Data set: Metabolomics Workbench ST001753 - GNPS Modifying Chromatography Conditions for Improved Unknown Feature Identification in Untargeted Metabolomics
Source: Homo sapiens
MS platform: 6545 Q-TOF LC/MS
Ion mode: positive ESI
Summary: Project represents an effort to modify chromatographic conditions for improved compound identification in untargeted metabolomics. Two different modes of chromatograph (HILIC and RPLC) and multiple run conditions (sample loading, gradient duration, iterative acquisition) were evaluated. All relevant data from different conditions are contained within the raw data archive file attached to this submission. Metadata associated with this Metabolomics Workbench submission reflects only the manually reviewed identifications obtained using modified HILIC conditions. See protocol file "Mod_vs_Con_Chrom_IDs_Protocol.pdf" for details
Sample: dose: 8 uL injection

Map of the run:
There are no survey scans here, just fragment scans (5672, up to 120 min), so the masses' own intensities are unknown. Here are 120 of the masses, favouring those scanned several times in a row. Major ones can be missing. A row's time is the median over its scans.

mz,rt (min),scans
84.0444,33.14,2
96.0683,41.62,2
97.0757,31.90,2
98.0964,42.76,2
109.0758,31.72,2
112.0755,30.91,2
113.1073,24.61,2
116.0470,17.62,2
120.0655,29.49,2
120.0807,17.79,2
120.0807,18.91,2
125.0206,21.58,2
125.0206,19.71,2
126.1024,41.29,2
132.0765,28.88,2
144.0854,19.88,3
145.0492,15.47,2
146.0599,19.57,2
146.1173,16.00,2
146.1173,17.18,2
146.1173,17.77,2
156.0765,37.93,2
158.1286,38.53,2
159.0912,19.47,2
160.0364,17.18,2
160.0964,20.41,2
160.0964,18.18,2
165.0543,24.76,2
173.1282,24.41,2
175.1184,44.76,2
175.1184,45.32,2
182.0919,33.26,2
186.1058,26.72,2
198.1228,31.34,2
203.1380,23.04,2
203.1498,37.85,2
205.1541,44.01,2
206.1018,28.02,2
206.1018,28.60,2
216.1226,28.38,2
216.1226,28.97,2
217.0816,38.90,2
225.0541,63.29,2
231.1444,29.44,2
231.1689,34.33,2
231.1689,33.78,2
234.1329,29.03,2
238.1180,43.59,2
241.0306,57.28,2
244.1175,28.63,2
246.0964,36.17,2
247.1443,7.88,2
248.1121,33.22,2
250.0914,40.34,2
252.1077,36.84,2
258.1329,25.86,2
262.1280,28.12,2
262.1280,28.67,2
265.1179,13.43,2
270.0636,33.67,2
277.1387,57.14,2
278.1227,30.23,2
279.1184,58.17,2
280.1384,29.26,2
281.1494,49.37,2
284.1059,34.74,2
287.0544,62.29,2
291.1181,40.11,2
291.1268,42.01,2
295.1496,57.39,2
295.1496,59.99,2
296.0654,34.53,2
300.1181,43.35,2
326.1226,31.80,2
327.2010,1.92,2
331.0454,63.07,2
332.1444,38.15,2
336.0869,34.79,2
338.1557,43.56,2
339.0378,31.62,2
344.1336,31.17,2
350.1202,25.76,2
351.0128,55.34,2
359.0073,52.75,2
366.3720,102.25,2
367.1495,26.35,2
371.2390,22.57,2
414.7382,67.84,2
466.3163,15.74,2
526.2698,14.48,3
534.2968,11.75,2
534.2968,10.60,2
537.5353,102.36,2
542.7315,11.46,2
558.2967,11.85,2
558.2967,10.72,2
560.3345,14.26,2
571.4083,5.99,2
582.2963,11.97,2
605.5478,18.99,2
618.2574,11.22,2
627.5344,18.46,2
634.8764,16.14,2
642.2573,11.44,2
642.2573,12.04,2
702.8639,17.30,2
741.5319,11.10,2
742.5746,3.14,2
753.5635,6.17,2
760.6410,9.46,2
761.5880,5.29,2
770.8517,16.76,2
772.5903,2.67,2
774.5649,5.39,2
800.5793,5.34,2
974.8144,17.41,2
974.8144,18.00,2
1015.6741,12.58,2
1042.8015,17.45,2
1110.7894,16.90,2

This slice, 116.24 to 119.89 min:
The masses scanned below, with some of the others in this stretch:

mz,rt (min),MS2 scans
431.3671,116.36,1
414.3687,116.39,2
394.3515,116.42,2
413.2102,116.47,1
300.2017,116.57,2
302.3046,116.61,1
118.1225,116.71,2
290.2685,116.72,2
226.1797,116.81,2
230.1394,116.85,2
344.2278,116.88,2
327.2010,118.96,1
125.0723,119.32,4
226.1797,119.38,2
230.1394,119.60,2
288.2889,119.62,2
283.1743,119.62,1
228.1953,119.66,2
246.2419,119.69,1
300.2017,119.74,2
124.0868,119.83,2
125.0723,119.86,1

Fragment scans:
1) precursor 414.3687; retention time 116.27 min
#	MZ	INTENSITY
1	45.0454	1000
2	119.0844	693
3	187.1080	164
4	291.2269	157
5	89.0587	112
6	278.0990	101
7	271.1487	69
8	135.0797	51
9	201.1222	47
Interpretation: Ranked ion formulas (unconfirmed): C23H48N3O3+ 0.54. Top candidate: [M+H]+ of C23H47N3O3. Under C23H48N3O3+: peaks explained: 201.1222 C9H17N2O3+, 187.1080 C8H15N2O3+, 135.0797 C9H11O+, 119.0844 C9H11+.

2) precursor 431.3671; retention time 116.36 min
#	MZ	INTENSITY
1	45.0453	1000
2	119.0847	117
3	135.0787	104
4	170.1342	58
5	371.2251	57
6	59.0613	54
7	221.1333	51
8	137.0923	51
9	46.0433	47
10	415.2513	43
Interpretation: Low-mass fragments fit 119.0847 C9H11+, 59.0613 C2H7N2+.

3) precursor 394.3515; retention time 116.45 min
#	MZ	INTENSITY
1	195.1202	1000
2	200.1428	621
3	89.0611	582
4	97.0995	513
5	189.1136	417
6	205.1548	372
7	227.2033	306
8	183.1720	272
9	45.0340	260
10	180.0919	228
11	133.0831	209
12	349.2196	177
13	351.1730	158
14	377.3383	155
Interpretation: The ion is C21H48NO5+. A better scan would help confirm this. Some main peaks are unassigned, so the spectrum may be mixed.

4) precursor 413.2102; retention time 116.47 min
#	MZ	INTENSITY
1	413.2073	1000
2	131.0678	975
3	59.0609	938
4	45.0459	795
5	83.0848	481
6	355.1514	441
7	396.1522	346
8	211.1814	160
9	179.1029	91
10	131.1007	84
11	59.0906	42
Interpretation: Low-mass fragments fit 83.0848 C6H11+, 59.0609 C2H7N2+.

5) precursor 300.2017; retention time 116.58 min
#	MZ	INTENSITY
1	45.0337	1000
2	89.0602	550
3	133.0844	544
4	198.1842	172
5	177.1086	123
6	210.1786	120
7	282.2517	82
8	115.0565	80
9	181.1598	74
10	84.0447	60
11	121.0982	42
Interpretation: Likely Hexaethylene glycol, OCCOCCOCCOCCOCCOCCO (C12H26O7, [M+NH4]+). Estimated probability 0.88.
Ranked candidates for C12H26O7 [M+NH4]+: Hexaethylene glycol, OCCOCCOCCOCCOCCOCCO (0.88); not listed (0.12)
Peak assignments: 45.0337: C2H5O+; 89.0602: C4H9O2+ from *CCOCCO

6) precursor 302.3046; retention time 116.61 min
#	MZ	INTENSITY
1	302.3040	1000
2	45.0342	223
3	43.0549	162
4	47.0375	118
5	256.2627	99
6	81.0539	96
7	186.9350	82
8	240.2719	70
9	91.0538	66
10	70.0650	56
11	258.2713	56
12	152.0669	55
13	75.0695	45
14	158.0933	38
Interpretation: The ion is C18H40NO2+. Estimated probability 0.92.
Ranked candidates for C18H36O2 [M+NH4]+: ethyl hexadecanoate, CCCCCCCCCCCCCCCC(=O)OCC (0.22); pentyl 11-methyldodecanoate, CCCCCOC(=O)CCCCCCCCCC(C)C (0.06); 8-methylnonyl octanoate, CCCCCCCC(=O)OCCCCCCCC(C)C (in silico) (0.03); not listed (0.69)
Peak assignments: 43.0549: C3H7+; 45.0342: C2H5O+; 70.0650: C4H8N+; 256.2627: C16H34NO+ (C2H6O lost); 302.3040: C18H40NO2+ (precursor)

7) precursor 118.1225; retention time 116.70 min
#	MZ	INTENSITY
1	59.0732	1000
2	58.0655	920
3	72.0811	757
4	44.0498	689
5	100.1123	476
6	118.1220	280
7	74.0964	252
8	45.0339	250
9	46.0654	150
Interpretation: Likely N,N-Diethylethanolamine, CCN(CC)CCO (C6H15NO, [M+H]+). Estimated probability 0.80. Class: Organonitrogen compounds.
Ranked candidates for C6H15NO [M+H]+: N,N-Diethylethanolamine, CCN(CC)CCO (0.80); not listed (0.20)
Peak assignments: 44.0498: C2H6N+ (C4H10O lost); 45.0339: C2H5O+ (C4H11N lost); 46.0654: C2H8N+ (C4H8O lost); 58.0655: C3H8N+ (C3H8O lost); 72.0811: C4H10N+ (C2H6O lost); 74.0964: C4H12N+ (C2H4O lost); 100.1123: C6H14N+ (H2O lost); 118.1220: C6H16NO+ (precursor)

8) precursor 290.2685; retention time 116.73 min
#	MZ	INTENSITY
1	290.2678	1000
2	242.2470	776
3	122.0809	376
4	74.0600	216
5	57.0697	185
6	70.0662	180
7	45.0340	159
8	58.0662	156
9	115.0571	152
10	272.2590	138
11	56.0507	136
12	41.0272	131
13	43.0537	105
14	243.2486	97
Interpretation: [M+H]+ of C16H35NO3; a weak lead is N,N-bis(2-hydroxyethyl)dodecan-1-amine oxide, CCCCCCCCCCCC[N+]([O-])(CCO)CCO or something close to it. Estimated probability 0.50.
Ranked candidates for C16H35NO3 [M+H]+: N,N-bis(2-hydroxyethyl)dodecan-1-amine oxide, CCCCCCCCCCCC[N+]([O-])(CCO)CCO (0.29); not listed (0.71)
Peak assignments: 43.0537: C3H7+; 45.0340: C2H5O+; 57.0697: C4H9+; 74.0600: C3H8NO+; 122.0809: C4H12NO3+; 242.2470: C15H32NO+ (CH4O2 lost); 272.2590: C16H34NO2+ (H2O lost); 290.2678: C16H36NO3+ (precursor)

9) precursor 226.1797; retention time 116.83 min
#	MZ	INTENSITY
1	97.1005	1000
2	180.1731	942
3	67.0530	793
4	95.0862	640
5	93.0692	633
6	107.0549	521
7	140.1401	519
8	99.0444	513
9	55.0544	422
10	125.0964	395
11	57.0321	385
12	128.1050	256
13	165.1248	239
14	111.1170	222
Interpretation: The ion is C13H24NO2+. A better scan would help confirm this.

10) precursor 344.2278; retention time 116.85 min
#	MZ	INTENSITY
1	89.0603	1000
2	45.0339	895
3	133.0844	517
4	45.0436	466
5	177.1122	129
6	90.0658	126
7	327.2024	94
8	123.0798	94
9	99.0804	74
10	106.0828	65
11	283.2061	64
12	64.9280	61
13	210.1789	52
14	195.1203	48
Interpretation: Likely heptaethylene glycol, OCCOCCOCCOCCOCCOCCOCCO (C14H30O8, [M+NH4]+). Estimated probability 0.82. Class: Organooxygen compounds. A better scan would help confirm this.
Ranked candidates for C14H30O8 [M+NH4]+: heptaethylene glycol, OCCOCCOCCOCCOCCOCCOCCO (0.82); not listed (0.18)
Peak assignments: 45.0339: C2H5O+; 89.0603: C4H9O2+ from *CCOCCO; 99.0804: C6H11O+; 123.0798: C8H11O+; 177.1122: C8H17O4+ from *CCOCCOCCOCCO; 327.2024: C14H31O8+ (NH3 lost)

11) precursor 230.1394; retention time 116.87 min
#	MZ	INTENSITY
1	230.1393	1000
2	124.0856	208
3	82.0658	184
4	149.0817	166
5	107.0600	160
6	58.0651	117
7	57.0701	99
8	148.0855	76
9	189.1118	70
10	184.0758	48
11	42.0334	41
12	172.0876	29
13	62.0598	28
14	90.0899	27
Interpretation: The ion is C12H16N5+. Estimated probability 0.94. Class: Diazines.
Peak assignments: 42.0334: C2H4N+; 57.0701: C4H9+; 58.0651: C3H8N+; 82.0658: C5H8N+; 107.0600: C6H7N2+; 149.0817: C7H9N4+ (C5H7N lost); 172.0876: C10H10N3+ (C2H6N2 lost); 230.1393: C12H16N5+ (precursor)

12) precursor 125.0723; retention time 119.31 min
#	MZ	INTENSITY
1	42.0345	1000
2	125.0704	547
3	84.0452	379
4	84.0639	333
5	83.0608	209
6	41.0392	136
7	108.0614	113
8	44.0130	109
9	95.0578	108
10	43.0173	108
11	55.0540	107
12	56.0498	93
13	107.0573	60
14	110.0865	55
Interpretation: The ion is C6H9N2O+. Estimated probability 0.91.
Peak assignments: 41.0392: C3H5+ (C3H4N2O lost); 42.0345: C2H4N+ (C4H5NO lost); 43.0173: C2H3O+ (C4H6N2 lost); 44.0130: CH2NO+ (C5H7N lost); 55.0540: C4H7+ (C2H2N2O lost); 56.0498: C3H6N+ (C3H3NO lost); 83.0608: C4H7N2+ (C2H2O lost); 84.0452: C4H6NO+ (C2H3N lost); 125.0704: C6H9N2O+ (precursor)

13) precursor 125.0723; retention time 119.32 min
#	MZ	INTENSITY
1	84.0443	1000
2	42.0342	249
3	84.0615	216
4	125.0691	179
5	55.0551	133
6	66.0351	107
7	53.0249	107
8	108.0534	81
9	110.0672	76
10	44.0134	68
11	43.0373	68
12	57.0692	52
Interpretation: The ion is C6H9N2O+. Estimated probability 0.91.
Peak assignments: 42.0342: C2H4N+ (C4H5NO lost); 44.0134: CH2NO+ (C5H7N lost); 55.0551: C4H7+ (C2H2N2O lost); 57.0692: C4H9+ (C2N2O lost); 84.0443: C4H6NO+ (C2H3N lost)

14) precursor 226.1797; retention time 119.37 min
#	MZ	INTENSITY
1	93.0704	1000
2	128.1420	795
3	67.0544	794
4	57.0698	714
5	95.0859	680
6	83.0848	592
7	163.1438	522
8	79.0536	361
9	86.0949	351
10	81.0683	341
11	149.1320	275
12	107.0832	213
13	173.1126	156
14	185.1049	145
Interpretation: The ion is C13H24NO2+. Estimated probability 0.98.
Peak assignments: 57.0698: C4H9+; 67.0544: C5H7+; 79.0536: C6H7+; 83.0848: C6H11+; 93.0704: C7H9+; 95.0859: C7H11+; 149.1320: C11H17+ (C2H7NO2 lost)

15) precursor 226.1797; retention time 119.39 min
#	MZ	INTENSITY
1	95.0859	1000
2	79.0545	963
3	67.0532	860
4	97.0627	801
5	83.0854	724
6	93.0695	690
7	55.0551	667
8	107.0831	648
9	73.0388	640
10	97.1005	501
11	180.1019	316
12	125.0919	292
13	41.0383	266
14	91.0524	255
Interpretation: The ion is C13H24NO2+. Estimated probability 0.92.
Peak assignments: 41.0383: C3H5+; 55.0551: C4H7+; 67.0532: C5H7+; 79.0545: C6H7+; 83.0854: C6H11+; 93.0695: C7H9+; 95.0859: C7H11+; 97.1005: C7H13+

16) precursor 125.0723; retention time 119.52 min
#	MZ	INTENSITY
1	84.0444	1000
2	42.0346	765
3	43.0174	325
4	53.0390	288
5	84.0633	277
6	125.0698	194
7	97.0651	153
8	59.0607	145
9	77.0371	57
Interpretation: The ion is C6H9N2O+. Estimated probability 0.91.
Peak assignments: 42.0346: C2H4N+ (C4H5NO lost); 43.0174: C2H3O+ (C4H6N2 lost); 53.0390: C4H5+ (C2H4N2O lost); 59.0607: C2H7N2+ (C4H2O lost); 84.0444: C4H6NO+ (C2H3N lost); 125.0698: C6H9N2O+ (precursor)

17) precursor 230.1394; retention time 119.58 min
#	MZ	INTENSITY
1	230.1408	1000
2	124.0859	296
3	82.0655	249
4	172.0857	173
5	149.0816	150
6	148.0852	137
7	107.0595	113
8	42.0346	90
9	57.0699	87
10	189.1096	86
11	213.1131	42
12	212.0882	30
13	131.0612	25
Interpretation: The ion is C12H16N5+. Estimated probability 1.00. Class: Diazines.
Peak assignments: 42.0346: C2H4N+; 57.0699: C4H9+; 82.0655: C5H8N+; 107.0595: C6H7N2+; 124.0859: C6H10N3+; 131.0612: C8H7N2+ (C4H9N3 lost); 149.0816: C7H9N4+ (C5H7N lost); 172.0857: C10H10N3+ (C2H6N2 lost); 213.1131: C12H13N4+ (NH3 lost); 230.1408: C12H16N5+ (precursor)

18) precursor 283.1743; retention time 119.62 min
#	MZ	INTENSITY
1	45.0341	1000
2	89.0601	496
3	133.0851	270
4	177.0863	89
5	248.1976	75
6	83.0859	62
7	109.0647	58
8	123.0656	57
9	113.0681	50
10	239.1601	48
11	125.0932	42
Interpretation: Hexaethylene glycol, OCCOCCOCCOCCOCCOCCO or a close isomer (C12H26O7, [M+H]+). Estimated probability 0.93. Class: Organooxygen compounds.
Ranked candidates for C12H26O7 [M+H]+: Hexaethylene glycol, OCCOCCOCCOCCOCCOCCO (0.47); not listed (0.53)
Peak assignments: 45.0341: C2H5O+; 83.0859: C6H11+; 89.0601: C4H9O2+; 109.0647: C7H9O+; 123.0656: C4H11O4+; 133.0851: C6H13O3+

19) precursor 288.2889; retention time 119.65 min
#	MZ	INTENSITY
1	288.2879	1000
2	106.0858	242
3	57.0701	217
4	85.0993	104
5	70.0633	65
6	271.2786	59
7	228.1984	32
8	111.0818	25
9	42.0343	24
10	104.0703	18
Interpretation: The ion is C17H38NO2+. Estimated probability 1.00.
Peak assignments: 57.0701: C4H9+; 288.2879: C17H38NO2+ (precursor)

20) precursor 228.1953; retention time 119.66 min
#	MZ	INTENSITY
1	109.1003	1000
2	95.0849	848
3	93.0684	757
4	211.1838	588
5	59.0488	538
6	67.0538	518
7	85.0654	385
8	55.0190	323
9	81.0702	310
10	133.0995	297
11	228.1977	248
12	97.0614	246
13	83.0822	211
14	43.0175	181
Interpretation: The ion is C13H26NO2+. Estimated probability 0.96.
Peak assignments: 43.0175: C2H3O+; 59.0488: C3H7O+; 67.0538: C5H7+; 81.0702: C6H9+; 85.0654: C5H9O+; 95.0849: C7H11+; 109.1003: C8H13+; 228.1977: C13H26NO2+ (precursor)

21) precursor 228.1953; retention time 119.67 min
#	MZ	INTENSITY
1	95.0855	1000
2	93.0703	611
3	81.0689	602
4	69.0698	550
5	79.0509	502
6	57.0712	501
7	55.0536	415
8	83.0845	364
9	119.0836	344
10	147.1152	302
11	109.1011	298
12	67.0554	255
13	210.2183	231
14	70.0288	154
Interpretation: The ion is C13H26NO2+. Estimated probability 0.98.
Ranked candidates for C13H25NO2 [M+H]+: 13-aminotridec-8-enoic acid, NCCCCC=CCCCCCCC(=O)O (0.16); amino (E)-tridec-2-enoate, CCCCCCCCCCC=CC(=O)ON (0.06); not listed (0.78)
Peak assignments: 55.0536: C4H7+; 69.0698: C5H9+; 70.0288: C3H4NO+; 81.0689: C6H9+; 83.0845: C6H11+; 93.0703: C7H9+; 95.0855: C7H11+; 109.1011: C8H13+

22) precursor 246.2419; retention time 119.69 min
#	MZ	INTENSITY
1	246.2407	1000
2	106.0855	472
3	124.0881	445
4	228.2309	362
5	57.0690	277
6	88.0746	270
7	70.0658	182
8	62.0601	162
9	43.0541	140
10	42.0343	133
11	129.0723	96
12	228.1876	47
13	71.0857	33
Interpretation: The ion is C14H32NO2+. Estimated probability 1.00. Class: Fatty Acyls.
Peak assignments: 43.0541: C3H7+; 57.0690: C4H9+; 71.0857: C5H11+; 228.2309: C14H30NO+ (H2O lost); 246.2407: C14H32NO2+ (precursor)

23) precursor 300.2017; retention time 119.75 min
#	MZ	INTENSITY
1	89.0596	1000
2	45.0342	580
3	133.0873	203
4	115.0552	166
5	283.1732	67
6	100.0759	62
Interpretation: Best structure, with high confidence: Hexaethylene glycol, OCCOCCOCCOCCOCCOCCO (C12H26O7, [M+NH4]+). Estimated probability 0.90.
Ranked candidates for C12H26O7 [M+NH4]+: Hexaethylene glycol, OCCOCCOCCOCCOCCOCCO (0.90); not listed (0.10)
Peak assignments: 45.0342: C2H5O+; 89.0596: C4H9O2+ from *CCOCCO; 283.1732: C12H27O7+ (NH3 lost)

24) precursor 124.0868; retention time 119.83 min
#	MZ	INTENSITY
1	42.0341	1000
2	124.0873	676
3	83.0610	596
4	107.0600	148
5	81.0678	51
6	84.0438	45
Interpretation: The ion is C6H10N3+. Estimated probability 1.00.
Peak assignments: 42.0341: C2H4N+ (C4H6N2 lost); 83.0610: C4H7N2+ (C2H3N lost); 107.0600: C6H7N2+ (NH3 lost); 124.0873: C6H10N3+ (precursor)

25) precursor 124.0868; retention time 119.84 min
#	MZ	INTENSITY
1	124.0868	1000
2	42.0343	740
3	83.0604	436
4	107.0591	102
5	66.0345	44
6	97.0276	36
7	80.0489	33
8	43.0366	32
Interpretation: The ion is C6H10N3+. Estimated probability 0.98.
Peak assignments: 42.0343: C2H4N+ (C4H6N2 lost); 66.0345: C4H4N+ (C2H6N2 lost); 80.0489: C5H6N+ (CH4N2 lost); 83.0604: C4H7N2+ (C2H3N lost); 124.0868: C6H10N3+ (precursor)

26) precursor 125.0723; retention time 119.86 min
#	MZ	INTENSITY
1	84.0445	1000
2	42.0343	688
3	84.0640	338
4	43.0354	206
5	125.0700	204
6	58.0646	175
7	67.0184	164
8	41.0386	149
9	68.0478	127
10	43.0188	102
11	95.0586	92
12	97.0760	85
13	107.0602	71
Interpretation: The ion is C6H9N2O+. Estimated probability 0.91.
Peak assignments: 41.0386: C3H5+ (C3H4N2O lost); 42.0343: C2H4N+ (C4H5NO lost); 43.0188: C2H3O+ (C4H6N2 lost); 58.0646: C3H8N+ (C3HNO lost); 67.0184: C4H3O+ (C2H6N2 lost); 84.0445: C4H6NO+ (C2H3N lost); 97.0760: C5H9N2+ (CO lost); 107.0602: C6H7N2+ (H2O lost); 125.0700: C6H9N2O+ (precursor)

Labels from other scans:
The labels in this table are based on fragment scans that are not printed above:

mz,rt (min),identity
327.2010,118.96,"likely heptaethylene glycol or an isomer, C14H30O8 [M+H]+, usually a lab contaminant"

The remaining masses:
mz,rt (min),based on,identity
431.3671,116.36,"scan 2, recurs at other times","unlabelled (perhaps background, or a peak's tail)"
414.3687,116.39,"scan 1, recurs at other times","unlabelled (perhaps background, or a peak's tail)"
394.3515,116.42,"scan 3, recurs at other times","probably C21H48NO5+ (the spectrum may be mixed) (perhaps background, or a peak's tail)"
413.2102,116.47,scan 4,unlabelled
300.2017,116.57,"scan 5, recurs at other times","likely Hexaethylene glycol, C12H26O7 [M+NH4]+, usually a lab contaminant (perhaps background, or a peak's tail)"
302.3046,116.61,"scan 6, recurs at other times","C18H40NO2+ (perhaps background, or a peak's tail)"
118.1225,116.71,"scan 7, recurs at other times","likely N,N-Diethylethanolamine, C6H15NO [M+H]+, usually a lab contaminant (perhaps background, or a peak's tail)"
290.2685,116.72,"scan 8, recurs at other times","tentatively N,N-bis(2-hydroxyethyl)dodecan-1-amine oxide or an isomer, C16H35NO3 [M+H]+, usually a lab contaminant (perhaps background, or a peak's tail)"
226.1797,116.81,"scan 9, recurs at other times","probably C13H24NO2+ (perhaps background, or a peak's tail)"
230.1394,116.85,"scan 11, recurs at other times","C12H16N5+ (perhaps background, or a peak's tail)"
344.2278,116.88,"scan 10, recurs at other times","likely heptaethylene glycol, C14H30O8 [M+NH4]+, usually a lab contaminant (perhaps background, or a peak's tail)"
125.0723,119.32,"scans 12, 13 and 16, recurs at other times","C6H9N2O+ (perhaps background, or a peak's tail)"
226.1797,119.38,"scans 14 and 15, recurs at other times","C13H24NO2+ (perhaps background, or a peak's tail)"
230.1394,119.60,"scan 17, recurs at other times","C12H16N5+ (perhaps background, or a peak's tail)"
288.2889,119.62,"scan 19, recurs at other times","C17H38NO2+ (perhaps background, or a peak's tail)"
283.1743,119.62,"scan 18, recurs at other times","Hexaethylene glycol or an isomer, C12H26O7 [M+H]+, usually a lab contaminant (perhaps background, or a peak's tail)"
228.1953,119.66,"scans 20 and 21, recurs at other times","C13H26NO2+ (perhaps background, or a peak's tail)"
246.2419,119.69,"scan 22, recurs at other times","C14H32NO2+ (perhaps background, or a peak's tail)"
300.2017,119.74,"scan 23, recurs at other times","Hexaethylene glycol, C12H26O7 [M+NH4]+, usually a lab contaminant (perhaps background, or a peak's tail)"
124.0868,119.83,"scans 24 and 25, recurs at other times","C6H10N3+ (perhaps background, or a peak's tail)"
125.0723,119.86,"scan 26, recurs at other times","C6H9N2O+ (perhaps background, or a peak's tail)"